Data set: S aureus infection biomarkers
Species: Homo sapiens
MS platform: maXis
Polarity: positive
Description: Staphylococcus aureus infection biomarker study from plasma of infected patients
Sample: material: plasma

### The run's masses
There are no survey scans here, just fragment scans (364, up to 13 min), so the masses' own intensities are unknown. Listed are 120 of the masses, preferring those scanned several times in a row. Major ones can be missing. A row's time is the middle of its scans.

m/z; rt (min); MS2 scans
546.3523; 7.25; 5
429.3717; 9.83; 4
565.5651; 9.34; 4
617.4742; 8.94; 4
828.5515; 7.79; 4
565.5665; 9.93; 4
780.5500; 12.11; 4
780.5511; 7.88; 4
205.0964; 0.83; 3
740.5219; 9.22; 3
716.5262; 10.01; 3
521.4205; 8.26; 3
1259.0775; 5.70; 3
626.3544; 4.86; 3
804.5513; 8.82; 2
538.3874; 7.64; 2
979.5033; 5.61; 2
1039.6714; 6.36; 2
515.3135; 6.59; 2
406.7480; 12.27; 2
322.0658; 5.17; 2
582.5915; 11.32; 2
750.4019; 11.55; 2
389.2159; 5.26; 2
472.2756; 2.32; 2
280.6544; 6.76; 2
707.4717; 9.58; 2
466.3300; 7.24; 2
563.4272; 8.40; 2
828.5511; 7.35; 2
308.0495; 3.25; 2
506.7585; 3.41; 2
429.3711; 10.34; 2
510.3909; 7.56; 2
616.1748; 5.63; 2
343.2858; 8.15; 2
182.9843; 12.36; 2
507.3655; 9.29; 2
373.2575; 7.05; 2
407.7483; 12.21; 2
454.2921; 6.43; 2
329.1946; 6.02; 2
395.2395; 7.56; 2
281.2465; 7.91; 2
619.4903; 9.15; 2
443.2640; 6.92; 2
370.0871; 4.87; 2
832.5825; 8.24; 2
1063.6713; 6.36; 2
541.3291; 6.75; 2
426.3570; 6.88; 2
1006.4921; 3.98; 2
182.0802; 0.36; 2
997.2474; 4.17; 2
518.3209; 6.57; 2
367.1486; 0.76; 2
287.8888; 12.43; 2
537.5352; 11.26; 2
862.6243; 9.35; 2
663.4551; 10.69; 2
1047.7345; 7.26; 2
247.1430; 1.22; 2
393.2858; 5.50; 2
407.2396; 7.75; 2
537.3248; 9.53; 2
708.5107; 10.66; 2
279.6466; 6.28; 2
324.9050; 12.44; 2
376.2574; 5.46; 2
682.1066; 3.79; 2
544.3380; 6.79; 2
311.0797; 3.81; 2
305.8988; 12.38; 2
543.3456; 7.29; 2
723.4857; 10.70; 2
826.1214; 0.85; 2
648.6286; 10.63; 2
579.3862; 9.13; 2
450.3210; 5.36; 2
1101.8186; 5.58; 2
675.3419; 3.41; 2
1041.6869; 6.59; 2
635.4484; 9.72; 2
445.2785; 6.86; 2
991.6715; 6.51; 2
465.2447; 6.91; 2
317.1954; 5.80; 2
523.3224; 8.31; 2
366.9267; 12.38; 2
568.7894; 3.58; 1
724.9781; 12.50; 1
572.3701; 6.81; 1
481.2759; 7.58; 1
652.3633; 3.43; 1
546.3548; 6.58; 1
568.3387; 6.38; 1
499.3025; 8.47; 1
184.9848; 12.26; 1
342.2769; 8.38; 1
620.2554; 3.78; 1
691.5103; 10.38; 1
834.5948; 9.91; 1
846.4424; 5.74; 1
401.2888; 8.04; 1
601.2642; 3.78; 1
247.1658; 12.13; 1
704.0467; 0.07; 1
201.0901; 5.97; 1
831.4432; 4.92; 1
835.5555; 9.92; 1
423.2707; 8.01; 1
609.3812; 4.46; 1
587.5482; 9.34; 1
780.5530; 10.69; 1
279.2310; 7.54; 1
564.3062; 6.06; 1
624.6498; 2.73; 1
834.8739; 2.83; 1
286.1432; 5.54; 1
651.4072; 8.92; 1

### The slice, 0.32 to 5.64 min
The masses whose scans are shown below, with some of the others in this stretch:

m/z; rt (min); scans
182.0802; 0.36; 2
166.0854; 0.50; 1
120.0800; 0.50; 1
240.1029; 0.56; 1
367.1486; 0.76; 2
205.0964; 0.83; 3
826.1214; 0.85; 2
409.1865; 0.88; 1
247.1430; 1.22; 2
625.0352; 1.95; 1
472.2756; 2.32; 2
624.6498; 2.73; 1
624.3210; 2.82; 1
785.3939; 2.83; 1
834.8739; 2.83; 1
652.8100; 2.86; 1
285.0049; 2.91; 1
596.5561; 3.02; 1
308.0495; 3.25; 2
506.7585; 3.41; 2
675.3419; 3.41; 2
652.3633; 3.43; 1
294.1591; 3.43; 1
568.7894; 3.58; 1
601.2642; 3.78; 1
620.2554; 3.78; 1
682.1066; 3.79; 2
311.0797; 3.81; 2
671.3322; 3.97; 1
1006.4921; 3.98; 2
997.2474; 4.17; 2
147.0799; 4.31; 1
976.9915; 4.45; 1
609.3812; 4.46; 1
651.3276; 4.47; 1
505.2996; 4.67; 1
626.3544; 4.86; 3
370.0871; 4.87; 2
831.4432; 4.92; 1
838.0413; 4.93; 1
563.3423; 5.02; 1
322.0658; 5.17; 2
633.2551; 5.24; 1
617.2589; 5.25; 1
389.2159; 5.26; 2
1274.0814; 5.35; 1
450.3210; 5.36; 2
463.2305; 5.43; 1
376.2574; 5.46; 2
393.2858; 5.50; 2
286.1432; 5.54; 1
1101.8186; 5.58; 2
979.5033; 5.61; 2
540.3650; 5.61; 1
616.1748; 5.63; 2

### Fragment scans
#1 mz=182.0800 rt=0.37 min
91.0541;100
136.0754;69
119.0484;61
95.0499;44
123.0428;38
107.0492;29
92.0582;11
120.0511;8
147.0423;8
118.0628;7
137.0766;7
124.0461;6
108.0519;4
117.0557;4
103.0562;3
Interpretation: [M+H]+, C9H11NO3, NC(Cc1ccc(O)cc1)C(=O)O, Tyrosine [level 2]. Belongs to Carboxylic acids and derivatives.
Peak formulas, by exact mass: 136.0754 = C8H10NO+ tyrosine immonium | 123.0428 = C7H7O2+ (C2H5NO lost) | 119.0484 = C8H7O+ (CH5NO2 lost) | 107.0492 = C7H7O+ hydroxybenzyl | 91.0541 = C7H7+ benzyl/tropylium

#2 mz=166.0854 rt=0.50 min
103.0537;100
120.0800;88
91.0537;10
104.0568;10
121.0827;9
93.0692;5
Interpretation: Tentatively Phenylalanine, NC(Cc1ccccc1)C(=O)O (C9H11NO2, [M+H]+).
Peak formulas, by exact mass: 120.0800 = C8H10N+ (CH2O2 lost) | 103.0537 = C8H7+ (CH5NO2 lost) | 93.0692 = C7H9+ (C2H3NO2 lost) | 91.0537 = C7H7+ (C2H5NO2 lost)
Ranked candidates for C9H11NO2 [M+H]+: Phenylalanine, NC(Cc1ccccc1)C(=O)O: 0.67 | other: 0.33

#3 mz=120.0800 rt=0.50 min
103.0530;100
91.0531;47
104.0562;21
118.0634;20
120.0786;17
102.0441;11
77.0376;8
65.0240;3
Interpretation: Composition C8H10N+; not identified further.
Peak formulas, by exact mass: 103.0530 = C8H7+ (NH3 lost) | 91.0531 = C7H7+ (CH3N lost) | 77.0376 = C6H5+ (C2H5N lost)

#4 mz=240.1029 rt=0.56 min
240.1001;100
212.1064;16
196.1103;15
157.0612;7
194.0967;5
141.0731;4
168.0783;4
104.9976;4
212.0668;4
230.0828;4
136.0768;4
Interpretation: Ion formula probably C15H14NO2+. The call may need more than this one scan.
Peak formulas, by exact mass: 240.1001 = precursor | 212.1064 = C14H14NO+ (CO lost) | 196.1103 = C14H14N+ (CO2 lost) | 194.0967 = C14H12N+ (CH2O2 lost)

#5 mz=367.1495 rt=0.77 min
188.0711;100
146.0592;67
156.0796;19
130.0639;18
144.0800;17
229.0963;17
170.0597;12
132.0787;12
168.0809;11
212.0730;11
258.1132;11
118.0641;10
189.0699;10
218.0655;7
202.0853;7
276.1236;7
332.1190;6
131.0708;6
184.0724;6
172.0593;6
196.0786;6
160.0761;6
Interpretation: Tentatively 1-beta-D-Glucopyranosyl-L-tryptophan, NC(Cc1cn(C2OC(CO)C(O)C(O)C2O)c2ccccc12)C(=O)O (C17H22N2O7, [M+H]+). Class: Nucleoside and nucleotide analogues.
Peak formulas, by exact mass: 276.1236 = C15H18NO4+ (C2H5NO3 lost) | 229.0963 = C13H13N2O2+ (C4H10O5 lost) | 218.0655 = C8H12NO6+ (C9H11NO lost) | 202.0853 = C12H12NO2+ (C5H11NO5 lost) | 189.0699 = C15H9+ | 172.0593 = C7H10NO4+ (C10H13NO3 lost) | 170.0597 = C11H8NO+ (C6H15NO6 lost) | 168.0809 = C12H10N+ (C5H13NO7 lost) | 156.0796 = C11H10N+ | 146.0592 = C9H8NO+ | 144.0800 = C10H10N+ | 130.0639 = C9H8N+ | 118.0641 = C8H8N+
Ranked candidates for C17H22N2O7 [M+H]+: 1-beta-D-Glucopyranosyl-L-tryptophan, NC(Cc1cn(C2OC(CO)C(O)C(O)C2O)c2ccccc12)C(=O)O: 0.69 | Tryptophan 2-C-mannoside, NC(Cc1c(C2OC(CO)C(O)C(O)C2O)[nH]c2ccccc12)C(=O)O: 0.09 | other: 0.22

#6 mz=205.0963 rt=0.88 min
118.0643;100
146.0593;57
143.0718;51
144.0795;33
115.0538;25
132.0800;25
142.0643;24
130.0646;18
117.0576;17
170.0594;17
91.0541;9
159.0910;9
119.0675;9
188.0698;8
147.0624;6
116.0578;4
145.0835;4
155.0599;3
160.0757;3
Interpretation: Putatively Tryptophan (C11H12N2O2, [M+H]+): NC(Cc1c[nH]c2ccccc12)C(=O)O. (Indoles and derivatives).
Peak formulas, by exact mass: 188.0698 = C11H10NO2+ (NH3 lost) | 170.0594 = C11H8NO+ (H2O + NH3 lost) | 159.0910 = C10H11N2+ tryptophan immonium | 146.0593 = C9H8NO+ (C2H5NO lost) | 144.0795 = C10H10N+ (CH3NO2 lost) | 143.0718 = C10H9N+• | 142.0643 = C10H8N+ (CH5NO2 lost) | 132.0800 = C9H10N+ (*Cc1c[nH]c2ccccc12) | 130.0646 = C9H8N+ indolylmethyl (quinolinium) | 118.0643 = C8H8N+ (*c1c[nH]c2ccccc12) | 117.0576 = C8H7N+• | 115.0538 = C9H7+ (C2H6N2O2 lost) | 91.0541 = C7H7+ (C4H6N2O2 lost)

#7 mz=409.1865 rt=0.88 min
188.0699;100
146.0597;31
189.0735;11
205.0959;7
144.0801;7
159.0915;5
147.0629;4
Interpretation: Composition C22H25N4O4+; not identified further. Class: Indoles and derivatives.
Peak formulas, by exact mass: 205.0959 = C11H13N2O2+ | 188.0699 = C11H10NO2+ | 159.0915 = C10H11N2+ | 146.0597 = C9H8NO+ | 144.0801 = C10H10N+

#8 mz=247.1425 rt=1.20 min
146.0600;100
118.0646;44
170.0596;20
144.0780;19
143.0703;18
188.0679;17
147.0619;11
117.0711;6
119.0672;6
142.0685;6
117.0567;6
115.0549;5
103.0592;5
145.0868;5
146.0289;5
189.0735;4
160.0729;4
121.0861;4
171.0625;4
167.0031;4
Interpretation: Neutral losses: C3H9N to 188.0679. By mass alone: 118.0646 C8H8N+. Candidate ion formulas, none certain: C14H19N2O2+ 0.18. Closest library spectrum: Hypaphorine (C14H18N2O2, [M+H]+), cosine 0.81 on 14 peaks; too weak to name it.

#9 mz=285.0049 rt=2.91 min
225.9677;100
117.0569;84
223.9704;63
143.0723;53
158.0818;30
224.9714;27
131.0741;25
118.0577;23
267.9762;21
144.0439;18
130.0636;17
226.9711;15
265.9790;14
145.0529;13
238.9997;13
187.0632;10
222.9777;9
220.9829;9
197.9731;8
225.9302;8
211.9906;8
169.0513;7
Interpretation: Likely metal adduct ion.

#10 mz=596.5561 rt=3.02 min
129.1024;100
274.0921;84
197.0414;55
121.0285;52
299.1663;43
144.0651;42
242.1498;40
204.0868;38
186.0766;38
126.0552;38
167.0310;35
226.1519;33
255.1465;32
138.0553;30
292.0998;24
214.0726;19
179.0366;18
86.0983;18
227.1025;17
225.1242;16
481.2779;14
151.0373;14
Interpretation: By mass alone: 144.0651 C6H10NO3+, 138.0553 C7H8NO2+, 129.1024 C6H13N2O+, 126.0552 C6H8NO2+. Formula: undetermined. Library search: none.

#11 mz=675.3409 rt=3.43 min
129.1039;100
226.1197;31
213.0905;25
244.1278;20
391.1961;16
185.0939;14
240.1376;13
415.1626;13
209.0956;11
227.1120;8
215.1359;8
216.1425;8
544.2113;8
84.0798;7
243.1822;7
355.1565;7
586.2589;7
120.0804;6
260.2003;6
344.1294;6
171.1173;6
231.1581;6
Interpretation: By mass alone: 120.0804 C8H10N+, 84.0798 C5H10N+. Formula: undetermined. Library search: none.

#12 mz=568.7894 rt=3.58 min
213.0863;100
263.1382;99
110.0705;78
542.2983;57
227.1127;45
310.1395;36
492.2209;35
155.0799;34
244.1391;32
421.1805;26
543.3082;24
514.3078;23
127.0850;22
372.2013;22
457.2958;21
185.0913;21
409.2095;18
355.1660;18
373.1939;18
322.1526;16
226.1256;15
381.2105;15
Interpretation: By mass alone: 110.0705 C5H8N3+. Commonly read as 110.0705 (histidine immonium), though other structures fit. Formula: undetermined. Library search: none.

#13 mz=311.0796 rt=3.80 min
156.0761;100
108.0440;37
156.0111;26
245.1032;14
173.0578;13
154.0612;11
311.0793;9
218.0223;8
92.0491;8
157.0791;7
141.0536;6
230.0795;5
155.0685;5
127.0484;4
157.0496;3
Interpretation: Likely Sulfadimethoxine, COc1cc(NS(=O)(=O)c2ccc(N)cc2)nc(OC)n1 (C12H14N4O4S, [M+H]+). Class: Benzene and substituted derivatives.
Peak formulas, by exact mass: 311.0793 = precursor | 245.1032 = C12H13N4O2+ (H2O2S lost) | 218.0223 = C6H8N3O4S+ (*S(=O)(=O)Nc1cc(OC)nc(OC)n1) | 173.0578 = C9H7N3O+• | 156.0761 = C6H10N3O2+ (*Nc1cc(OC)nc(OC)n1) | 156.0111 = C6H6NO2S+ (*S(=O)(=O)c1ccc(N)cc1) | 154.0612 = C6H8N3O2+ (*Nc1cc(OC)nc(OC)n1) | 141.0536 = C7H9O3+ (C5H6N4OS lost) | 108.0440 = C6H6NO+ | 92.0491 = C6H6N+ (*c1ccc(N)cc1)
Ranked candidates for C12H14N4O4S [M+H]+: Sulfadimethoxine, COc1cc(NS(=O)(=O)c2ccc(N)cc2)nc(OC)n1: 0.79 | sulphamoprine, COc1cc(OC)nc(NS(=O)(=O)c2ccc(N)cc2)n1: 0.09 | Sulfadoxine, COc1ncnc(NS(=O)(=O)c2ccc(N)cc2)c1OC: 0.05 | other: 0.07

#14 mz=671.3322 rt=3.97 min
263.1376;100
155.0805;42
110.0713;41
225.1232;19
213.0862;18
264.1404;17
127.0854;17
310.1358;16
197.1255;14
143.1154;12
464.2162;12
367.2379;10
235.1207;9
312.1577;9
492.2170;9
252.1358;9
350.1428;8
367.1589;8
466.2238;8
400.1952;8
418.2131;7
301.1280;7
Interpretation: Formula: undetermined. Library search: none.

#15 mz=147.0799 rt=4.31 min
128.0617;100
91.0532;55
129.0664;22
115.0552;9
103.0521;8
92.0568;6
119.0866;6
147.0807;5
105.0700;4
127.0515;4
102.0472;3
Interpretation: Ion formula probably C10H11O+.
Peak formulas, by exact mass: 147.0807 = precursor | 128.0617 = C10H8+• | 91.0532 = C7H7+ (C3H4O lost)

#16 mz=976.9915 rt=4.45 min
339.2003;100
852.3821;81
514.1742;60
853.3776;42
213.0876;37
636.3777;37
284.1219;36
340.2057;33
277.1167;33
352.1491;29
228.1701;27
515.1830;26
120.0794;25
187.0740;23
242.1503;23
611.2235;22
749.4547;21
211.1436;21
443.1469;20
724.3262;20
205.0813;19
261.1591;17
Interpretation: By mass alone: 120.0794 C8H10N+. Commonly read as 120.0794 (phenylalanine immonium), though other structures fit. Formula: undetermined. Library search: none.

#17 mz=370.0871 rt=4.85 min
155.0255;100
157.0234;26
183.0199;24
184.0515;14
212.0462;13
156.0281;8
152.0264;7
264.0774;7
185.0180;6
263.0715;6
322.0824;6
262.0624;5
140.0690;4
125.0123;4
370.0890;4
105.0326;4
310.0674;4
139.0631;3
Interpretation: C17H21ClNO4S+; most likely C17H20ClNO4S as [M+H]+. No structure assigned. Class: Carboxylic acids and derivatives.
Peak formulas, by exact mass: 370.0890 = precursor | 322.0824 = C16H17ClNO4+ (CH4S lost) | 264.0774 = C14H15ClNO2+ (C3H6O2S lost) | 263.0715 = C14H15O3S+ (C3H6ClNO lost) | 262.0624 = C14H13ClNO2+ (C3H8O2S lost) | 212.0462 = C10H11ClNO2+ (C7H10O2S lost) | 185.0180 = C9H10ClS+ (C8H11NO4 lost) | 184.0515 = C9H11ClNO+ (C8H10O3S lost) | 183.0199 = C9H8ClO2+ (C8H13NO2S lost) | 155.0255 = C8H8ClO+ | 152.0264 = C8H7ClN+ | 140.0690 = C7H10NO2+
Ranked candidates for C17H20ClNO4S [M+H]+: COC(=O)C(c1ccccc1Cl)N1CCC(SC)C(=CC(=O)O)C1 (in silico): 0.17 | other: 0.83

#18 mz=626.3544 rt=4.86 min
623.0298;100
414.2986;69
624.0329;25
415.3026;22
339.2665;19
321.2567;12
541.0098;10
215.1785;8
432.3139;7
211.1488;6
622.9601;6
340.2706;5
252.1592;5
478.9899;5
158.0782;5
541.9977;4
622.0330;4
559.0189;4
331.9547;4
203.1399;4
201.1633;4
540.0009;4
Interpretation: C32H52NO11+; most likely C32H51NO11 as [M+H]+. No structure assigned. Some main peaks are unassigned, so the spectrum may be mixed.

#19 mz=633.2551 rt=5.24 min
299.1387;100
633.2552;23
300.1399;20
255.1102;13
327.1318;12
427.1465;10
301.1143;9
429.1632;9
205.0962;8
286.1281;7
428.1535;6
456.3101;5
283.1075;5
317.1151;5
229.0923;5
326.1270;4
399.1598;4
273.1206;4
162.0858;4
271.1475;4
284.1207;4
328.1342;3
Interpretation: Ion formula probably C33H37N4O9+.
Peak formulas, by exact mass: 633.2552 = precursor | 429.1632 = C22H25N2O7+ | 327.1318 = C18H19N2O4+ | 326.1270 = C21H16N3O+ | 317.1151 = C21H17O3+ | 299.1387 = C17H19N2O3+ | 286.1281 = C13H20NO6+ | 283.1075 = C16H15N2O3+ | 255.1102 = C15H15N2O2+ | 205.0962 = C11H13N2O2+

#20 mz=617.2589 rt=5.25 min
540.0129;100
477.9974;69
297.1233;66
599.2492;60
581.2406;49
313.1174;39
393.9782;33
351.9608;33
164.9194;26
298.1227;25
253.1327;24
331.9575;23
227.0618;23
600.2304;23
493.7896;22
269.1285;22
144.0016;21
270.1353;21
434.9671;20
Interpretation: Ion formula probably C33H37N4O8+. This scan alone may not settle the call.
Peak formulas, by exact mass: 600.2304 = C33H34N3O8+ (NH3 lost) | 599.2492 = C33H35N4O7+ (H2O lost) | 581.2406 = C33H33N4O6+ (2 H2O lost) | 313.1174 = C17H17N2O4+ | 297.1233 = C17H17N2O3+ | 270.1353 = C16H18N2O2+• | 269.1285 = C16H17N2O2+ | 253.1327 = C16H17N2O+ | 227.0618 = C4H11N4O7+

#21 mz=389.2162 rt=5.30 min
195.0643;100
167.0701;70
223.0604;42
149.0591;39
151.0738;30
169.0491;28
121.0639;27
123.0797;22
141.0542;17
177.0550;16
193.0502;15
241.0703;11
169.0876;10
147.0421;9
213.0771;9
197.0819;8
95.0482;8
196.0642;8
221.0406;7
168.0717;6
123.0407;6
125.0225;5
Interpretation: Ion formula probably C19H33O8+. This scan alone may not settle the call.
Peak formulas, by exact mass: 195.0643 = C10H11O4+ | 177.0550 = C10H9O3+ | 169.0491 = C8H9O4+ | 167.0701 = C9H11O3+ | 151.0738 = C9H11O2+ | 149.0591 = C9H9O2+ | 141.0542 = C7H9O3+ | 125.0225 = C6H5O3+ | 123.0797 = C8H11O+ | 121.0639 = C8H9O+ | 95.0482 = C6H7O+
Ranked candidates for C19H32O8 [M+H]+: CC(C)(COC(=O)CCCCCCCC(=O)O)COC(=O)CCCC(=O)O (in silico): 0.10 | other: 0.90

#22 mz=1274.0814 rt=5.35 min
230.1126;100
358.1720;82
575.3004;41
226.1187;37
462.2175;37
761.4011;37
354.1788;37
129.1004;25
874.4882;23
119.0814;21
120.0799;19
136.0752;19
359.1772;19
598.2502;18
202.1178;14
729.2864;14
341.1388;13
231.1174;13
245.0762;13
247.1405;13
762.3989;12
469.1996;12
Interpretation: By mass alone: 120.0799 C8H10N+. Commonly read as 120.0799 (phenylalanine immonium), though other structures fit. Formula: undetermined. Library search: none.

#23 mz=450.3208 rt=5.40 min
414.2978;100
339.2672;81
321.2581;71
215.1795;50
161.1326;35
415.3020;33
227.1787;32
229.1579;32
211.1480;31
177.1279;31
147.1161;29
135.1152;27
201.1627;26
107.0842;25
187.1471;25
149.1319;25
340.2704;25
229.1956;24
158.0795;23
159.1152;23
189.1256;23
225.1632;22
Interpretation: Likely Glycoursodeoxycholic acid, CC(CCC(=O)NCC(=O)O)C1CCC2C3C(O)CC4CC(O)CCC4(C)C3CCC12C (C26H43NO5, [M+H]+). Class: Steroids and steroid derivatives.
Peak formulas, by exact mass: 414.2978 = C26H40NO3+ (2 H2O lost) | 339.2672 = C24H35O+ | 321.2581 = C24H33+ | 229.1579 = C16H21O+ | 227.1787 = C17H23+ | 225.1632 = C17H21+ | 215.1795 = C16H23+ | 211.1480 = C16H19+ | 201.1627 = C15H21+ | 189.1256 = C13H17O+ | 187.1471 = C14H19+ | 161.1326 = C12H17+ | 159.1152 = C12H15+ | 149.1319 = C11H17+ | 147.1161 = C11H15+ | 107.0842 = C8H11+
Ranked candidates for C26H43NO5 [M+H]+: Glycoursodeoxycholic acid, CC(CCC(=O)NCC(=O)O)C1CCC2C3C(O)CC4CC(O)CCC4(C)C3CCC12C: 0.81 | glycodeoxycholic acid, CC(CCC(=O)NCC(=O)O)C1CCC2C3CCC4CC(O)CCC4(C)C3CC(O)C12C: 0.03 | other: 0.16

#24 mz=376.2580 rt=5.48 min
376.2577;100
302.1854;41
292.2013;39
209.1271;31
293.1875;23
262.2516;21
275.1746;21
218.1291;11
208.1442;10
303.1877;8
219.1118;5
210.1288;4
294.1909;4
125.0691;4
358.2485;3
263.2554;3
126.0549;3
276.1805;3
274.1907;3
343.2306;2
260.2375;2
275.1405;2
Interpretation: Tentatively CC(C)(C)C(=O)Nc1cc(NC(=O)C(C)(C)C)cc(NC(=O)C(C)(C)C)c1 (C21H33N3O3, [M+H]+). Class: Benzene and substituted derivatives.
Peak formulas, by exact mass: 376.2577 = precursor | 358.2485 = C21H32N3O2+ (H2O lost) | 302.1854 = C17H24N3O2+ (C4H10O lost) | 292.2013 = C16H26N3O2+ (C5H8O lost) | 275.1746 = C16H23N2O2+ (C5H11NO lost) | 274.1907 = C16H24N3O+ (C5H10O2 lost) | 262.2516 = C18H32N+ (C3H2N2O3 lost) | 260.2375 = C18H30N+ (C3H4N2O3 lost) | 219.1118 = C12H15N2O2+ (C9H19NO lost) | 209.1271 = C11H17N2O2+ (C10H17NO lost) | 208.1442 = C11H18N3O+ (C10H16O2 lost) | 126.0549 = C6H8NO2+
Ranked candidates for C21H33N3O3 [M+H]+: CC(C)(C)C(=O)Nc1cc(NC(=O)C(C)(C)C)cc(NC(=O)C(C)(C)C)c1: 0.69 | other: 0.31

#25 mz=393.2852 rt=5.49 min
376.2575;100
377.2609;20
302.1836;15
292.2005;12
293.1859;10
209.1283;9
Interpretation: Elutes with scan 24, and together they fit one molecule, C21H33N3O3, as [M+H]+ there and [M+NH4]+ here. Tentatively CC(C)(C)C(=O)Nc1cc(NC(=O)C(C)(C)C)cc(NC(=O)C(C)(C)C)c1 (C21H33N3O3, [M+NH4]+). Class: Benzene and substituted derivatives.
Peak formulas, by exact mass: 376.2575 = C21H34N3O3+ (NH3 lost) | 293.1859 = C16H25N2O3+ (C5H12N2 lost) | 292.2005 = C16H26N3O2+ (C5H11NO lost) | 209.1283 = C11H17N2O2+ (C10H20N2O lost)
Ranked candidates for C21H33N3O3 [M+NH4]+: CC(C)(C)C(=O)Nc1cc(NC(=O)C(C)(C)C)cc(NC(=O)C(C)(C)C)c1: 0.67 | N-[3,5-bis(2-methylbutanoylamino)phenyl]-2-methylbutanamide, CCC(C)C(=O)Nc1cc(NC(=O)C(C)CC)cc(NC(=O)C(C)CC)c1: 0.05 | other: 0.28

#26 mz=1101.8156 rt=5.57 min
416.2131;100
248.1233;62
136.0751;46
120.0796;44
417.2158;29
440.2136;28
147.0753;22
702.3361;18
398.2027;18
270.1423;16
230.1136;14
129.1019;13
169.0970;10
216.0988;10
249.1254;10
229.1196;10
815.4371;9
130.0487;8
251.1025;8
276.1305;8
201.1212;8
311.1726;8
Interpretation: By mass alone: 147.0753 C5H11N2O3+, 130.0487 C5H8NO3+, 129.1019 C6H13N2O+, 120.0796 C8H10N+. Commonly read as 120.0796 (phenylalanine immonium), though other structures fit. Formula: undetermined. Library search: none.

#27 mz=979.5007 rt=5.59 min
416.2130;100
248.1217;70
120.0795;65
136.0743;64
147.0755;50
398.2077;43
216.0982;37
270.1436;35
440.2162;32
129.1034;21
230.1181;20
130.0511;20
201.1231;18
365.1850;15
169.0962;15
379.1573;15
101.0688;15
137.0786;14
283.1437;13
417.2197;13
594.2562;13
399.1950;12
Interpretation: By mass alone: 147.0755 C5H11N2O3+, 120.0795 C8H10N+. Commonly read as 120.0795 (phenylalanine immonium), though other structures fit. Formula: undetermined. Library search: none.

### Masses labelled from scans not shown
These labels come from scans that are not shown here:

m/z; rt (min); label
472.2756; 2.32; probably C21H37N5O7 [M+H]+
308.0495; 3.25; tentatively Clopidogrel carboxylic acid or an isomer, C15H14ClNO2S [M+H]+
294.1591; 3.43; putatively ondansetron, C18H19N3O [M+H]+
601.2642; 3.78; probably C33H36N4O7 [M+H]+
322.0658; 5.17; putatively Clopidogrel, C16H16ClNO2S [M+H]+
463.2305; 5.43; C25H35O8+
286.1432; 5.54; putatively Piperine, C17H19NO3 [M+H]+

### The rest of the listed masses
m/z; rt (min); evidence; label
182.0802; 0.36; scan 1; putatively Tyrosine, C9H11NO3 [M+H]+
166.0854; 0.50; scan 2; tentatively Phenylalanine, C9H11NO2 [M+H]+
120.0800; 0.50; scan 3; C8H10N+
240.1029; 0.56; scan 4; tentatively C15H14NO2+
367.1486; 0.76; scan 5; tentatively 1-beta-D-Glucopyranosyl-L-tryptophan, C17H22N2O7 [M+H]+
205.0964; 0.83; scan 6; putatively Tryptophan, C11H12N2O2 [M+H]+
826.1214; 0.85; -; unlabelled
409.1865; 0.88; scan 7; C22H25N4O4+
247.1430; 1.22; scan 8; unlabelled
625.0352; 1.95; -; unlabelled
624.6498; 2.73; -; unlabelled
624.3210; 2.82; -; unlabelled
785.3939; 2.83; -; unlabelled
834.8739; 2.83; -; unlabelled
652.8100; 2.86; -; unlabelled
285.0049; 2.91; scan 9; probably a metal adduct ion
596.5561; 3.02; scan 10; unlabelled
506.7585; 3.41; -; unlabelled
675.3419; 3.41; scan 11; unlabelled
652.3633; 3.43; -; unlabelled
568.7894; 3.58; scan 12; unlabelled
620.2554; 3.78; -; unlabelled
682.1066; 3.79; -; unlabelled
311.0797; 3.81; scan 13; likely Sulfadimethoxine, C12H14N4O4S [M+H]+, often an added standard
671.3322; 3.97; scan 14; unlabelled
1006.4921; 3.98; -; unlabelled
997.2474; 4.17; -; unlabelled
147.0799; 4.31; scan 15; tentatively C10H11O+
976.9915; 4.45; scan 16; unlabelled
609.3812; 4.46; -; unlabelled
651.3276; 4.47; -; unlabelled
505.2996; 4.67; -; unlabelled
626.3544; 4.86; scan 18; probably C32H51NO11 [M+H]+ (the spectrum may be mixed)
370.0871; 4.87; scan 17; probably C17H20ClNO4S [M+H]+
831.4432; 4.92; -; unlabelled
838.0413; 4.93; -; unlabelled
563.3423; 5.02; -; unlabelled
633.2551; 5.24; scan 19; tentatively C33H37N4O9+
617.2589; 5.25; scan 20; tentatively C33H37N4O8+
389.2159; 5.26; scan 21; tentatively C19H33O8+
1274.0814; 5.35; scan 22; unlabelled
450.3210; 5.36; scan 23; likely Glycoursodeoxycholic acid, C26H43NO5 [M+H]+
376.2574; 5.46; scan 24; tentatively CC(C)(C)C(=O)Nc1cc(NC(=O)C(C)(C)C)cc(NC(=O)C(C)(C)C)c1, C21H33N3O3 [M+H]+, usually a lab contaminant
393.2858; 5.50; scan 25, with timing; probably [M+NH4]+ of the molecule that gives 376.2574 (C21H33N3O3), usually a lab contaminant
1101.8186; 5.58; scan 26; unlabelled
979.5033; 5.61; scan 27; unlabelled
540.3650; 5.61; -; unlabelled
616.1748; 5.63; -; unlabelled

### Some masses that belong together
- At 5.46 min, 2 masses probably come from one molecule, tentatively CC(C)(C)C(=O)Nc1cc(NC(=O)C(C)(C)C)cc(NC(=O)C(C)(C)C)c1 (C21H33N3O3), usually a lab contaminant: 376.2574 [M+H]+ and 393.2858 [M+NH4]+.